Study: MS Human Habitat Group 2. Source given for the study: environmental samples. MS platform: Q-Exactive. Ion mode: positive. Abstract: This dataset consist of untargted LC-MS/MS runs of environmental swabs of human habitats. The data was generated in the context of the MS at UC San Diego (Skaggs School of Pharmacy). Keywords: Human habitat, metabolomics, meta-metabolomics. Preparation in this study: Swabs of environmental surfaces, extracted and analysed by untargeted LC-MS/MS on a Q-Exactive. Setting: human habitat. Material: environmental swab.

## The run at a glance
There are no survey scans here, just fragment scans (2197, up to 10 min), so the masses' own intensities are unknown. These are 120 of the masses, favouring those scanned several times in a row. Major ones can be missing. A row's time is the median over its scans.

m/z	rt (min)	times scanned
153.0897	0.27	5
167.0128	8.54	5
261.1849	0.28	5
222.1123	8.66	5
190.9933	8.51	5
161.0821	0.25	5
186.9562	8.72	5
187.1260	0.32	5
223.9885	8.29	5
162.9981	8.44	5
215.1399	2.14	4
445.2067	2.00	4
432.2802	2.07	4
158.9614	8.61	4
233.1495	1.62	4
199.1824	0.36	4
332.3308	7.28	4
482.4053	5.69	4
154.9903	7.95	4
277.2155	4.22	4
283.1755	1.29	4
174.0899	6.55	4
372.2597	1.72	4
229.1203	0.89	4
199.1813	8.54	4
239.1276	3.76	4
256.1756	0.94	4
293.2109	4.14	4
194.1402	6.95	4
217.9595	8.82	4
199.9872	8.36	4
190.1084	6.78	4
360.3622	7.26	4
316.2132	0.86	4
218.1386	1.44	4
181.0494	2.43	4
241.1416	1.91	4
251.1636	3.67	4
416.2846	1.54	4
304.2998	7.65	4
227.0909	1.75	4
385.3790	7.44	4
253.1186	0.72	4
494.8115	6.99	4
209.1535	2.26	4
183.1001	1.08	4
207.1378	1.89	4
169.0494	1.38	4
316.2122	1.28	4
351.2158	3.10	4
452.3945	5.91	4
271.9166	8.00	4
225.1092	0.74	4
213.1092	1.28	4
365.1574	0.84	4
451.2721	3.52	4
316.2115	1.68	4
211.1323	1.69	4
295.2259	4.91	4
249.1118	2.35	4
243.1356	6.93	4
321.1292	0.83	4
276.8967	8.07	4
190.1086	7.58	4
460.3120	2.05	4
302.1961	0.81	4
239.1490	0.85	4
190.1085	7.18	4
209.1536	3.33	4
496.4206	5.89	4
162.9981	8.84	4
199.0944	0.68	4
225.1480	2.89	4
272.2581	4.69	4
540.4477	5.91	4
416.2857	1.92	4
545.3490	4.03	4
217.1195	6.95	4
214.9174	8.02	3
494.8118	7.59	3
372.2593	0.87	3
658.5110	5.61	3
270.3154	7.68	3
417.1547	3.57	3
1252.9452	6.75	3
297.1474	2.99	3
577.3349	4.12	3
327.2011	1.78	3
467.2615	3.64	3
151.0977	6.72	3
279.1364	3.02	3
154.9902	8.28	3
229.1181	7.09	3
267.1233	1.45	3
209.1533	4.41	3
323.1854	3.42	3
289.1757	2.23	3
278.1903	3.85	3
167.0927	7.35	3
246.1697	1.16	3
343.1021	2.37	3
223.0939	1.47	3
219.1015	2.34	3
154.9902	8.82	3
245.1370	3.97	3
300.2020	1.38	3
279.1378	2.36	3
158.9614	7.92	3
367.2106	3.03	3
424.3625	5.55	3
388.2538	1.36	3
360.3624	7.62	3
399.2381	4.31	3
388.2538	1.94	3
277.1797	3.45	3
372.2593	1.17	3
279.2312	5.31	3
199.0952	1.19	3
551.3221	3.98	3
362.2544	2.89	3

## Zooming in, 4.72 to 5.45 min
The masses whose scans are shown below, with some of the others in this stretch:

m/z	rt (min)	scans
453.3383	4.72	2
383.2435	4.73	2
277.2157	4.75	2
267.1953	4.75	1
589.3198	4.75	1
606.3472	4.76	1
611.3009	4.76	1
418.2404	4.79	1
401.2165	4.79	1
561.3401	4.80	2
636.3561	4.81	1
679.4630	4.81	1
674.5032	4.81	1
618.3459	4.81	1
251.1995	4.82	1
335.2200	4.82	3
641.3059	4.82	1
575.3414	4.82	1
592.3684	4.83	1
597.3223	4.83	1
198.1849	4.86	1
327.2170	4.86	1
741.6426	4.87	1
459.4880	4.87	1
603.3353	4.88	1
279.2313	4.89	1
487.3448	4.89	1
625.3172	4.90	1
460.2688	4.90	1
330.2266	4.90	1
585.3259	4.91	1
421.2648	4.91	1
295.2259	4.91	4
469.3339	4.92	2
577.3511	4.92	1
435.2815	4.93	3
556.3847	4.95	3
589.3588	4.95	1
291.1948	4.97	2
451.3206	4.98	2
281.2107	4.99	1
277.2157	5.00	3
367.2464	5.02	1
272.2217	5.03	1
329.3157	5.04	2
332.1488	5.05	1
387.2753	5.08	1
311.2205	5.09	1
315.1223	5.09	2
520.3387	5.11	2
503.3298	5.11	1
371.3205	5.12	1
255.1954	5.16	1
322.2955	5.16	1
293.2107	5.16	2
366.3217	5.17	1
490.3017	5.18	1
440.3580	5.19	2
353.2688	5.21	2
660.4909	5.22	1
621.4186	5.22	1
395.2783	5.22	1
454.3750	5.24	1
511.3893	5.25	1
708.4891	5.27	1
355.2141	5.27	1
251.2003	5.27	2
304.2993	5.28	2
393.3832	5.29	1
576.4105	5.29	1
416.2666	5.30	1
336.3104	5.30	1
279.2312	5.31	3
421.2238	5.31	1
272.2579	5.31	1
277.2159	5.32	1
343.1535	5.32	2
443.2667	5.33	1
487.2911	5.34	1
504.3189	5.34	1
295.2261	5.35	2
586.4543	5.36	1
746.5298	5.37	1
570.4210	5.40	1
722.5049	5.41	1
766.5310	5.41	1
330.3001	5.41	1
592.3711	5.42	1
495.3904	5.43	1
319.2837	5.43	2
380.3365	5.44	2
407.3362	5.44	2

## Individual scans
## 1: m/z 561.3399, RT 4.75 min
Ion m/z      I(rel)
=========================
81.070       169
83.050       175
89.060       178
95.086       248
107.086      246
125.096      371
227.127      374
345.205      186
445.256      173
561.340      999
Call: Ion C30H50NaO8+, likely [M+Na]+ of C30H50O8; structure open. This scan alone may not settle the call. Estimated probability 0.75.
Peaks: 81.070 C6H9+; 83.050 C5H7O+; 95.086 C7H11+; 107.086 C8H11+; 227.127 C12H19O4+; 345.205 C19H30NaO4+; 445.256 C24H38NaO6+; 561.340 C30H50NaO8+ precursor

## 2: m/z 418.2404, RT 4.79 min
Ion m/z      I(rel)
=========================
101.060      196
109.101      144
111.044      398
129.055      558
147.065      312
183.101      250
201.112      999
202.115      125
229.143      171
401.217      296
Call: Tentative formulas, best first: C18H37NNaO8+ 0.39. Low-mass fragments fit 129.055 C6H9O3+, 111.044 C6H7O2+, 109.101 C8H13+, 101.060 C5H9O2+.

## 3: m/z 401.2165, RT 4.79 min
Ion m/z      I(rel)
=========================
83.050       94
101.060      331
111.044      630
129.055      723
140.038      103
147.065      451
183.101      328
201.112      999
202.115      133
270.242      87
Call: Ion formula C20H33O8+; adduct and structure open. Estimated probability 0.91.
Peaks: 83.050 C5H7O+; 101.060 C5H9O2+; 111.044 C6H7O2+; 129.055 C6H9O3+; 147.065 C6H11O4+; 183.101 C10H15O3+; 201.112 C10H17O4+

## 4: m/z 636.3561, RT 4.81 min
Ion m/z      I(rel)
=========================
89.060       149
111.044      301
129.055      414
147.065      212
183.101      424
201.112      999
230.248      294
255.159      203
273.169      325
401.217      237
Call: Ion formula probably C30H54NO13+. Estimated probability 0.56.
Peaks: 89.060 C4H9O2+; 111.044 C6H7O2+; 129.055 C6H9O3+; 147.065 C6H11O4+; 183.101 C10H15O3+; 201.112 C10H17O4+; 230.248 C14H32NO+; 255.159 C14H23O4+; 273.169 C14H25O5+; 401.217 C20H33O8+

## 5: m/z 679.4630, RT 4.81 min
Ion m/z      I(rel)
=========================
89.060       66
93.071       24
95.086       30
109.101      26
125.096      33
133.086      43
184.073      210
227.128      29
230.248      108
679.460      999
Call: Low-mass fragments fit 133.086 C6H13O3+, 109.101 C8H13+, 95.086 C7H11+, 89.060 C4H9O2+. Often a marker: 133.086 (polyethylene glycol unit), 89.060 (polyethylene glycol unit); isomers are possible.

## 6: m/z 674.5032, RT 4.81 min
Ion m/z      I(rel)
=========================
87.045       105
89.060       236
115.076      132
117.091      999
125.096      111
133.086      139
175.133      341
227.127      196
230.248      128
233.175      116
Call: [M+NH4]+ of C33H68O12; best candidate, uncertain: PPG (11), CC(O)COC(C)COC(C)COC(C)COC(C)COC(C)COC(C)COC(C)COC(C)COC(C)COC(C)CO. This scan alone may not settle the call. Estimated probability 0.62.
Peaks: 87.045 C4H7O2+; 89.060 C4H9O2+; 115.076 C6H11O2+; 117.091 C6H13O2+; 133.086 C6H13O3+; 175.133 C9H19O3+; 227.127 C12H19O4+; 230.248 C14H32NO+; 233.175 C12H25O4+
Ranked candidates for C33H68O12 [M+NH4]+: PPG (11), CC(O)COC(C)COC(C)COC(C)COC(C)COC(C)COC(C)COC(C)COC(C)COC(C)COC(C)CO, p=62%; not listed, p=38%

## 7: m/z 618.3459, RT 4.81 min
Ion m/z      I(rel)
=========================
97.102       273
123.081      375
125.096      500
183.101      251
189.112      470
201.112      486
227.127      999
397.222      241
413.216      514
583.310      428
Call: Ion formula probably C30H52NO12+. Another ion of the same compound would help confirm this. Estimated probability 0.52.
Peaks: 97.102 C7H13+; 183.101 C10H15O3+; 189.112 C9H17O4+; 201.112 C10H17O4+; 227.127 C12H19O4+; 397.222 C21H33O7+; 413.216 C21H33O8+; 583.310 C30H47O11+

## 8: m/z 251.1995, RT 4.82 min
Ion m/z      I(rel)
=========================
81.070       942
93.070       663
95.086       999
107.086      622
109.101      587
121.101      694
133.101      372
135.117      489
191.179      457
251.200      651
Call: Ion formula C16H27O2+; adduct and structure open. Estimated probability 1.00.
Peaks: 81.070 C6H9+; 93.070 C7H9+; 95.086 C7H11+; 107.086 C8H11+; 109.101 C8H13+; 121.101 C9H13+; 133.101 C10H13+; 135.117 C10H15+; 191.179 C14H23+; 251.200 C16H27O2+ precursor

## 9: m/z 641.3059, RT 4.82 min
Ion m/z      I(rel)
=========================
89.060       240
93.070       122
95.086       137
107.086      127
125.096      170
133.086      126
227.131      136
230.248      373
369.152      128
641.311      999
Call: Low-mass fragments fit 133.086 C6H13O3+, 107.086 C8H11+, 95.086 C7H11+, 93.070 C7H9+, 89.060 C4H9O2+. Often a marker: 133.086 (polyethylene glycol unit), 89.060 (polyethylene glycol unit); isomers are possible.

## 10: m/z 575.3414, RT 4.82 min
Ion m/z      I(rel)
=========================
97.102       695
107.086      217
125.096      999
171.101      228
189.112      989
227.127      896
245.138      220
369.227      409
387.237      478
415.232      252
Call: Ion formula probably C29H51O11+.
Peaks: 97.102 C7H13+; 107.086 C8H11+; 171.101 C9H15O3+; 189.112 C9H17O4+; 227.127 C12H19O4+; 245.138 C12H21O5+; 369.227 C20H33O6+; 387.237 C20H35O7+; 415.232 C21H35O8+

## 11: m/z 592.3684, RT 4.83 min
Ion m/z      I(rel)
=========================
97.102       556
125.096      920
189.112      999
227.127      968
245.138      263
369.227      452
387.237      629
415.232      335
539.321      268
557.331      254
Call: Ion C29H54NO11+, likely [M+NH4]+ of C29H50O11; structure open. Estimated probability 1.00.
Peaks: 97.102 C7H13+; 189.112 C9H17O4+; 227.127 C12H19O4+; 245.138 C12H21O5+; 369.227 C20H33O6+; 387.237 C20H35O7+; 415.232 C21H35O8+; 539.321 C29H47O9+; 557.331 C29H49O10+

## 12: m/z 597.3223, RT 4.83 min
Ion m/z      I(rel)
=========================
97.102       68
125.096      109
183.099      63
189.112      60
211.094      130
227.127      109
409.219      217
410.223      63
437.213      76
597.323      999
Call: Appears at about the same time as scan 11, and together they fit one molecule, C29H50O11, as [M+NH4]+ there and [M+Na]+ here. So this ion is probably C29H50NaO11+.
Peaks: 97.102 C7H13+; 183.099 C8H16NaO3+; 189.112 C9H17O4+; 211.094 C9H16NaO4+; 227.127 C12H19O4+; 409.219 C20H34NaO7+; 437.213 C21H34NaO8+; 597.323 C29H50NaO11+ precursor

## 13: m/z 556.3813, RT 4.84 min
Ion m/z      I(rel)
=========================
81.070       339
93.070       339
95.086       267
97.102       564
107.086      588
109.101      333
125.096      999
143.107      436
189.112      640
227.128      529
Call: Ion formula probably C30H54NO8+. Another ion of the same compound would help confirm this. Estimated probability 0.65.
Peaks: 81.070 C6H9+; 93.070 C7H9+; 95.086 C7H11+; 97.102 C7H13+; 107.086 C8H11+; 109.101 C8H13+; 143.107 C8H15O2+; 189.112 C9H17O4+; 227.128 C12H19O4+

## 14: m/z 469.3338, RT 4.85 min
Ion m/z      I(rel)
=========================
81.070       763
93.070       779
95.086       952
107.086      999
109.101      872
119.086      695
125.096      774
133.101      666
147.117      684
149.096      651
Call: Tentative formulas, best first: C27H49O4S+ 0.88. If C27H49O4S+: fragments: 149.096 C10H13O+, 147.117 C11H15+, 133.101 C10H13+, 119.086 C9H11+, 109.101 C8H13+, 107.086 C8H11+, 95.086 C7H11+, 93.070 C7H9+, 81.070 C6H9+.

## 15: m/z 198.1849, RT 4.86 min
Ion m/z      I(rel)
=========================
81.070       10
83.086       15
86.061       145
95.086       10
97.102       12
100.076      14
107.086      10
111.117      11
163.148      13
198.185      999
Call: Ion C12H24NO+, likely [M+H]+ of C12H23NO; structure open. Estimated probability 0.85.
Peaks: 81.070 C6H9+; 83.086 C6H11+; 86.061 C4H8NO+; 95.086 C7H11+; 97.102 C7H13+; 100.076 C5H10NO+; 107.086 C8H11+; 111.117 C8H15+; 163.148 C12H19+; 198.185 C12H24NO+ precursor

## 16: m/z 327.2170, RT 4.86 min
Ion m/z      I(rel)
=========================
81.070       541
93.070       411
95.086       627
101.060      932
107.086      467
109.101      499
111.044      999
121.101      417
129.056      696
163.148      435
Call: Low-mass fragments fit 163.148 C12H19+, 121.101 C9H13+, 111.044 C6H7O2+, 109.101 C8H13+, 107.086 C8H11+, 101.060 C5H9O2+, 95.086 C7H11+, 93.070 C7H9+, 81.070 C6H9+.

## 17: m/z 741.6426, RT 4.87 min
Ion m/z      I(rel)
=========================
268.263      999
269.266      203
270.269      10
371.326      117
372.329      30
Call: Ion formula probably C42H85N4O6+. Estimated probability 0.81.
Peaks: 268.263 C17H34NO+; 371.326 C21H43N2O3+

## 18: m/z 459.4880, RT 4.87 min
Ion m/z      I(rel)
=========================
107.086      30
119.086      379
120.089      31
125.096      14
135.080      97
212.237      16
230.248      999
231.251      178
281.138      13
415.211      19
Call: Ion formula probably C28H63N2O2+. Estimated probability 0.68.
Peaks: 230.248 C14H32NO+

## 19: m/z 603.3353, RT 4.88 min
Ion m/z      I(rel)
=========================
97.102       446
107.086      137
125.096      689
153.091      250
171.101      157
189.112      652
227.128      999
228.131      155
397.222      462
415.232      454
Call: Ion formula probably C30H51O12+.
Peaks: 97.102 C7H13+; 107.086 C8H11+; 153.091 C9H13O2+; 171.101 C9H15O3+; 189.112 C9H17O4+; 227.128 C12H19O4+; 397.222 C21H33O7+; 415.232 C21H35O8+

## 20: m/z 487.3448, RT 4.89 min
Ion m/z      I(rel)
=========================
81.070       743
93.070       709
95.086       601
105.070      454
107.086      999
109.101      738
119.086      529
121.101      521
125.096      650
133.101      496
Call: Tentative formulas, best first: C27H51O5S+ 0.59. The first would be C27H50O5S as [M+H]+. If C27H51O5S+: fragment formulas: 133.101 C10H13+, 121.101 C9H13+, 119.086 C9H11+, 109.101 C8H13+, 107.086 C8H11+, 105.070 C8H9+, 95.086 C7H11+, 93.070 C7H9+, 81.070 C6H9+.

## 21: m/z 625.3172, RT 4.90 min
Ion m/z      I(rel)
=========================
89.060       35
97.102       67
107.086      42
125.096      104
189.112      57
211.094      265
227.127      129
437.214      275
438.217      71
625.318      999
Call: Ion formula probably C30H50NaO12+.
Peaks: 89.060 C4H9O2+; 97.102 C7H13+; 107.086 C8H11+; 189.112 C9H17O4+; 211.094 C9H16NaO4+; 227.127 C12H19O4+; 437.214 C21H34NaO8+; 625.318 C30H50NaO12+ precursor

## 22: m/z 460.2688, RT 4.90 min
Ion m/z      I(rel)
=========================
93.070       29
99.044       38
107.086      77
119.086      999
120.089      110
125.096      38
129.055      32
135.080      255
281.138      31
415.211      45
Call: Ion formula probably C26H38NO6+. This scan alone may not settle the call. Estimated probability 0.73.
Peaks: 107.086 C8H11+; 119.086 C9H11+; 135.080 C9H11O+; 415.211 C24H31O6+

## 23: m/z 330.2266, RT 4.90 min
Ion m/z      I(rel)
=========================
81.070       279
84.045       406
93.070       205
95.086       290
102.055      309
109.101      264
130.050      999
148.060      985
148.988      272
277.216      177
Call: Likely glutamate dodecanoic acid, CCCCCCCCCCCC(=O)NC(CCC(=O)O)C(=O)O or a close isomer (C17H31NO5, [M+H]+). Estimated probability 0.75.
Peaks: 81.070 C6H9+; 84.045 C4H6NO+; 93.070 C7H9+; 95.086 C7H11+; 102.055 C4H8NO2+; 109.101 C8H13+; 130.050 C5H8NO3+; 148.060 C5H10NO4+

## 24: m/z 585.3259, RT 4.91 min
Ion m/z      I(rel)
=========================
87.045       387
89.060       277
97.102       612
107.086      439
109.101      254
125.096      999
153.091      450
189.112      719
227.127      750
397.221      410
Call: Ion formula probably C30H49O11+.
Peaks: 87.045 C4H7O2+; 89.060 C4H9O2+; 97.102 C7H13+; 107.086 C8H11+; 109.101 C8H13+; 153.091 C9H13O2+; 189.112 C9H17O4+; 227.127 C12H19O4+; 397.221 C21H33O7+

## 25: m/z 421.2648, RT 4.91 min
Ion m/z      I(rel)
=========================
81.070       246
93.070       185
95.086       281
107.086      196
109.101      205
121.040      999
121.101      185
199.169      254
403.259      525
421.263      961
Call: Low-mass fragments fit 121.101 C9H13+, 109.101 C8H13+, 107.086 C8H11+, 95.086 C7H11+, 93.070 C7H9+, 81.070 C6H9+.

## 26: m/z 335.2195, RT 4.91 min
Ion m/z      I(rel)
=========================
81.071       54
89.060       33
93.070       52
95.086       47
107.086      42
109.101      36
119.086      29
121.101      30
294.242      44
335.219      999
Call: Tentatively the lipid FA 18:2;O2 (C18H32O4, [M+Na]+). Estimated probability 0.53.
Peaks: 81.071 C6H9+; 93.070 C7H9+; 95.086 C7H11+; 107.086 C8H11+; 109.101 C8H13+; 119.086 C9H11+; 121.101 C9H13+; 335.219 C18H32NaO4+ precursor

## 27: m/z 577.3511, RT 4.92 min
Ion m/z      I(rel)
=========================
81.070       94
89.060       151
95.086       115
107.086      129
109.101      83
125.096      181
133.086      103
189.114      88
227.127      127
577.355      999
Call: Low-mass fragments fit 133.086 C6H13O3+, 109.101 C8H13+, 107.086 C8H11+, 95.086 C7H11+, 89.060 C4H9O2+, 81.070 C6H9+. Often a marker: 133.086 (polyethylene glycol unit), 89.060 (polyethylene glycol unit); isomers are possible.

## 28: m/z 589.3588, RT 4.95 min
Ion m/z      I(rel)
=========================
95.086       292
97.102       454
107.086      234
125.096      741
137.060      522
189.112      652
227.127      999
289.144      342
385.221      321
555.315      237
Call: Ion formula probably C30H53O11+.
Peaks: 95.086 C7H11+; 97.102 C7H13+; 107.086 C8H11+; 137.060 C8H9O2+; 189.112 C9H17O4+; 227.127 C12H19O4+; 289.144 C17H21O4+; 385.221 C20H33O7+; 555.315 C29H47O10+

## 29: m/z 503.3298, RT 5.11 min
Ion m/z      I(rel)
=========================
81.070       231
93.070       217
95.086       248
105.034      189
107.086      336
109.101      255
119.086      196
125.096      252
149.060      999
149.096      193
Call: Tentative formulas, best first: C29H47N2O3S+ 0.28. Low-mass fragments fit 149.096 C10H13O+, 119.086 C9H11+, 109.101 C8H13+, 107.086 C8H11+, 95.086 C7H11+, 93.070 C7H9+, 81.070 C6H9+.

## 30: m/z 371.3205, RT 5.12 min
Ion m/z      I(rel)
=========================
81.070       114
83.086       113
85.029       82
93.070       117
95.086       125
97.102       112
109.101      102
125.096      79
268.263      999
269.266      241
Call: Low-mass fragments fit 109.101 C8H13+, 97.102 C7H13+, 95.086 C7H11+, 93.070 C7H9+, 85.029 C4H5O2+, 83.086 C6H11+, 81.070 C6H9+.

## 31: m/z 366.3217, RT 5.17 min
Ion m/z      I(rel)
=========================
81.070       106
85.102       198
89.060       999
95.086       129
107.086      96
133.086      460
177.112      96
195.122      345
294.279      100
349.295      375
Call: [M+NH4]+ of C19H40O5; a weak lead is 2-[2-[2-(2-undecoxyethoxy)ethoxy]ethoxy]ethanol, CCCCCCCCCCCOCCOCCOCCOCCO or something close to it. Estimated probability 0.51.
Peaks: 81.070 C6H9+; 85.102 C6H13+; 95.086 C7H11+; 107.086 C8H11+; 195.122 C8H19O5+; 294.279 C19H36NO+; 349.295 C19H41O5+
Ranked candidates for C19H40O5 [M+NH4]+: 2-[2-[2-(2-undecoxyethoxy)ethoxy]ethoxy]ethanol, CCCCCCCCCCCOCCOCCOCCOCCO, p=26%; not listed, p=74%

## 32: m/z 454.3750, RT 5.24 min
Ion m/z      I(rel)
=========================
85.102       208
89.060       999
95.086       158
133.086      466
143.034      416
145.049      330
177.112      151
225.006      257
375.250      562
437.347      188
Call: Ion C23H52NO7+, likely [M+NH4]+ of C23H48O7; structure open. Estimated probability 0.78.
Peaks: 85.102 C6H13+; 89.060 C4H9O2+; 95.086 C7H11+; 133.086 C6H13O3+; 143.034 C6H7O4+; 145.049 C6H9O4+; 177.112 C8H17O4+; 437.347 C23H49O7+
Ranked candidates for C23H48O7 [M+NH4]+: CCCCCCCCCCCOCCOCCOCCOCCOCCOCCO, p=41%; not listed, p=59%

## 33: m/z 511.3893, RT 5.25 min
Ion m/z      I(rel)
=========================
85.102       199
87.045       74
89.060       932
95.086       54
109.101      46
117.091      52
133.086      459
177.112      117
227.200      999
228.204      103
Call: Low-mass fragments fit 133.086 C6H13O3+, 117.091 C6H13O2+, 95.086 C7H11+, 89.060 C4H9O2+, 87.045 C4H7O2+, 85.102 C6H13+. Often a marker: 133.086 (polyethylene glycol unit), 89.060 (polyethylene glycol unit); isomers are possible.

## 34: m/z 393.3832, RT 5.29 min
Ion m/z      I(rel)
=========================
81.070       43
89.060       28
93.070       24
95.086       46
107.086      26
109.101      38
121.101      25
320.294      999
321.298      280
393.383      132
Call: [M]+ of C25H49N2O; a weak lead is CCCCCC=CCC=CCCCCCCCC(=O)NCCC[N+](C)(C)CC or something close to it. Estimated probability 0.53. Class: Fatty Acyls.
Peaks: 81.070 C6H9+; 95.086 C7H11+; 320.294 C21H38NO+; 393.383 C25H49N2O+ precursor

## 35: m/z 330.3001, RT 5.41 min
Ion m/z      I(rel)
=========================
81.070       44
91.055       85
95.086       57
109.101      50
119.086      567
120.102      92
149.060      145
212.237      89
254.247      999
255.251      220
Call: Tentative formulas, best first: C19H40NO3+ 0.82. If C19H40NO3+: fragments: 254.247 C16H32NO+, 212.237 C14H30N+, 120.102 C5H14NO2+, 119.086 C9H11+, 109.101 C8H13+, 95.086 C7H11+, 91.055 C7H7+, 81.070 C6H9+.

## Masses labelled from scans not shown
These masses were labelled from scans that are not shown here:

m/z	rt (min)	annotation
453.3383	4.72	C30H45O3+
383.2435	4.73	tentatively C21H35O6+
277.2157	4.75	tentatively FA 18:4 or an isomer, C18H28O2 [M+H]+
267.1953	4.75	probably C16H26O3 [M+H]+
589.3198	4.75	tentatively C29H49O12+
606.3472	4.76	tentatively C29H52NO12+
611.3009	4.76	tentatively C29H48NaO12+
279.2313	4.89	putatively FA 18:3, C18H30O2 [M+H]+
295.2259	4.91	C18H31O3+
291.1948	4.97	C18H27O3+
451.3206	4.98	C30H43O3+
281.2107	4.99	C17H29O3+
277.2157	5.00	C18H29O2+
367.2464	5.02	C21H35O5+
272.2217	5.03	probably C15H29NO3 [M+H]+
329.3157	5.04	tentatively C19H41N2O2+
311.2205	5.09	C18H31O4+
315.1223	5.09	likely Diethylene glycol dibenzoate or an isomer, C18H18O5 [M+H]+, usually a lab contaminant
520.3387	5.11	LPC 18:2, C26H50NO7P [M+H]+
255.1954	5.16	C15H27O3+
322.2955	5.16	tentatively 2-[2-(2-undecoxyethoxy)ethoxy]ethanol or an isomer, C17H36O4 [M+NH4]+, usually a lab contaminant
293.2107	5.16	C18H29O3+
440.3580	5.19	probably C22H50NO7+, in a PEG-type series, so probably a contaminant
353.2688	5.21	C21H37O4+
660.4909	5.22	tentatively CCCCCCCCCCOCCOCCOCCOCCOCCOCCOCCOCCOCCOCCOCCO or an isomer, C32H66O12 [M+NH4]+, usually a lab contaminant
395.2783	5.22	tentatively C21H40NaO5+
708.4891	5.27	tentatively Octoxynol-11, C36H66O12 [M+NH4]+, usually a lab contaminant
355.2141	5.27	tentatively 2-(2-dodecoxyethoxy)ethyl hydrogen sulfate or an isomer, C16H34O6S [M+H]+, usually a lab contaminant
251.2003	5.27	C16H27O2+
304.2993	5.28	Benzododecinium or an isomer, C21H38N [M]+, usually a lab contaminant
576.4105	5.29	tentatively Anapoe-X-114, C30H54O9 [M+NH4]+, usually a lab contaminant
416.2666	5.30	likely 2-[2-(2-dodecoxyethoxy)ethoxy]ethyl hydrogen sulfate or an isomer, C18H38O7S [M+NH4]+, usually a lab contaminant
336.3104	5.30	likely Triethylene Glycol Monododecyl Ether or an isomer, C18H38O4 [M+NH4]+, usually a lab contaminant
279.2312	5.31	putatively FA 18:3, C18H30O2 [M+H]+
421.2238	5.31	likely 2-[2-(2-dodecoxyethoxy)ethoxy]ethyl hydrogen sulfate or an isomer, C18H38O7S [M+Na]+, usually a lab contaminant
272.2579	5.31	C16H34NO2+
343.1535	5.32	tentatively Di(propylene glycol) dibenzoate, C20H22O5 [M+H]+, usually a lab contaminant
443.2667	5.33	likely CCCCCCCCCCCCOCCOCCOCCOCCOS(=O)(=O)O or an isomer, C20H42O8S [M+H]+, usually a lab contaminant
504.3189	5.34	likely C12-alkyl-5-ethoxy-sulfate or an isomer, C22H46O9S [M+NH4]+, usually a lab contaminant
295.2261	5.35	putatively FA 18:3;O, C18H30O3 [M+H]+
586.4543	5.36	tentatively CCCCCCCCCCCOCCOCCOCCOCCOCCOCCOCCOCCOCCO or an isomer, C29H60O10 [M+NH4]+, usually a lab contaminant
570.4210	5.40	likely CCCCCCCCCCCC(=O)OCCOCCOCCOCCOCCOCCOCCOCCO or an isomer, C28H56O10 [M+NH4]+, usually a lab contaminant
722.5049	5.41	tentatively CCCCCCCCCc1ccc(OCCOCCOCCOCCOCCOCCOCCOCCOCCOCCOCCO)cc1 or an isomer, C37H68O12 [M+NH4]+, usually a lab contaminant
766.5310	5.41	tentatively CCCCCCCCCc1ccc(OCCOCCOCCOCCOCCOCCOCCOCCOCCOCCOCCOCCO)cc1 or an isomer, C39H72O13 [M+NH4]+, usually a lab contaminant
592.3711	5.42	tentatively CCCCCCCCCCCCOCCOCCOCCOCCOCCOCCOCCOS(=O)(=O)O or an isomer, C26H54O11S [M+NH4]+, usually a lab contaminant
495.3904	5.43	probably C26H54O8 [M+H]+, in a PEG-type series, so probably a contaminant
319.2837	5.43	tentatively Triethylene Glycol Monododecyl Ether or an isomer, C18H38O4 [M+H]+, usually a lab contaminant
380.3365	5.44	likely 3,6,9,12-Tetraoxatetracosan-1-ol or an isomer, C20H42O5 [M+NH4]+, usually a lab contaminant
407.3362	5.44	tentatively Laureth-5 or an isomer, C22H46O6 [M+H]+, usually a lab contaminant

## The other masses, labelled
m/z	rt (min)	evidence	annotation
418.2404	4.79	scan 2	unassigned
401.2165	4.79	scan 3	C20H33O8+
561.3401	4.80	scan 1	probably C30H50O8 [M+Na]+
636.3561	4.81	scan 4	tentatively C30H54NO13+
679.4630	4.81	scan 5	unassigned
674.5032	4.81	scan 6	tentatively PPG (11), C33H68O12 [M+NH4]+, usually a lab contaminant
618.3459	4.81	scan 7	tentatively C30H52NO12+
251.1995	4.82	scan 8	C16H27O2+
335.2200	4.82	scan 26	tentatively FA 18:2;O2, C18H32O4 [M+Na]+
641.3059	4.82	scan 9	unassigned
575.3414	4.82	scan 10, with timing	probably [M+H]+ of the molecule that gives 592.3684 (C29H50O11)
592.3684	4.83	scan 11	probably C29H50O11 [M+NH4]+
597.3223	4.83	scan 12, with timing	probably [M+Na]+ of the molecule that gives 592.3684 (C29H50O11)
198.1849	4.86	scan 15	probably C12H23NO [M+H]+
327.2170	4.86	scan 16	unassigned
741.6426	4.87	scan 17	tentatively C42H85N4O6+
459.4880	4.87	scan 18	tentatively C28H63N2O2+
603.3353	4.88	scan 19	tentatively C30H51O12+
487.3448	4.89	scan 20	unassigned
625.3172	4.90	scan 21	tentatively C30H50NaO12+
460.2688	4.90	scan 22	tentatively C26H38NO6+
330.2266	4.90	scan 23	likely glutamate dodecanoic acid or an isomer, C17H31NO5 [M+H]+
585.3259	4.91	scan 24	tentatively C30H49O11+
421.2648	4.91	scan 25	unassigned
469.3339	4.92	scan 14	unassigned
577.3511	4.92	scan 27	unassigned
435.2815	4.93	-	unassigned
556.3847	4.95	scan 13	tentatively C30H54NO8+
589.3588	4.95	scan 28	tentatively C30H53O11+
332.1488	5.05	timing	probably [M+NH4]+ of the molecule that gives 315.1223 (likely Diethylene glycol dibenzoate or an isomer), usually a lab contaminant
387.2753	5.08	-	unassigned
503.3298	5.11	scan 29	unassigned
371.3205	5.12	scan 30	unassigned
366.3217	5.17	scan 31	tentatively 2-[2-[2-(2-undecoxyethoxy)ethoxy]ethoxy]ethanol or an isomer, C19H40O5 [M+NH4]+, usually a lab contaminant
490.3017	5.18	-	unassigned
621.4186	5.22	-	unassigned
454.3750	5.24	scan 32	probably C23H48O7 [M+NH4]+
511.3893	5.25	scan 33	unassigned
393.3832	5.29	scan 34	tentatively CCCCCC=CCC=CCCCCCCCC(=O)NCCC[N+](C)(C)CC or an isomer, C25H49N2O [M]+, usually a lab contaminant
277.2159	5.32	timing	probably [M+H-H2O]+ of the molecule that gives 295.2261 (putatively FA 18:3;O)
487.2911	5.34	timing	probably [M+H]+ of the molecule that gives 504.3189 (likely C12-alkyl-5-ethoxy-sulfate or an isomer), usually a lab contaminant
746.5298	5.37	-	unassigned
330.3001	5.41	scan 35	unassigned

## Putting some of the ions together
- At 4.83 min, 3 masses probably come from one molecule, C29H50O11: 592.3684 [M+NH4]+, 575.3414 [M+H]+ and 597.3223 [M+Na]+.
- At 5.09 min, 2 masses probably come from one molecule, likely Diethylene glycol dibenzoate or an isomer (C18H18O5), usually a lab contaminant: 315.1223 [M+H]+ and 332.1488 [M+NH4]+.
- At 5.34 min, 2 masses probably come from one molecule, likely C12-alkyl-5-ethoxy-sulfate or an isomer (C22H46O9S), usually a lab contaminant: 504.3189 [M+NH4]+ and 487.2911 [M+H]+.
- At 5.35 min, 2 masses probably come from one molecule, putatively FA 18:3;O (C18H30O3): 295.2261 [M+H]+ and 277.2159 [M+H-H2O]+.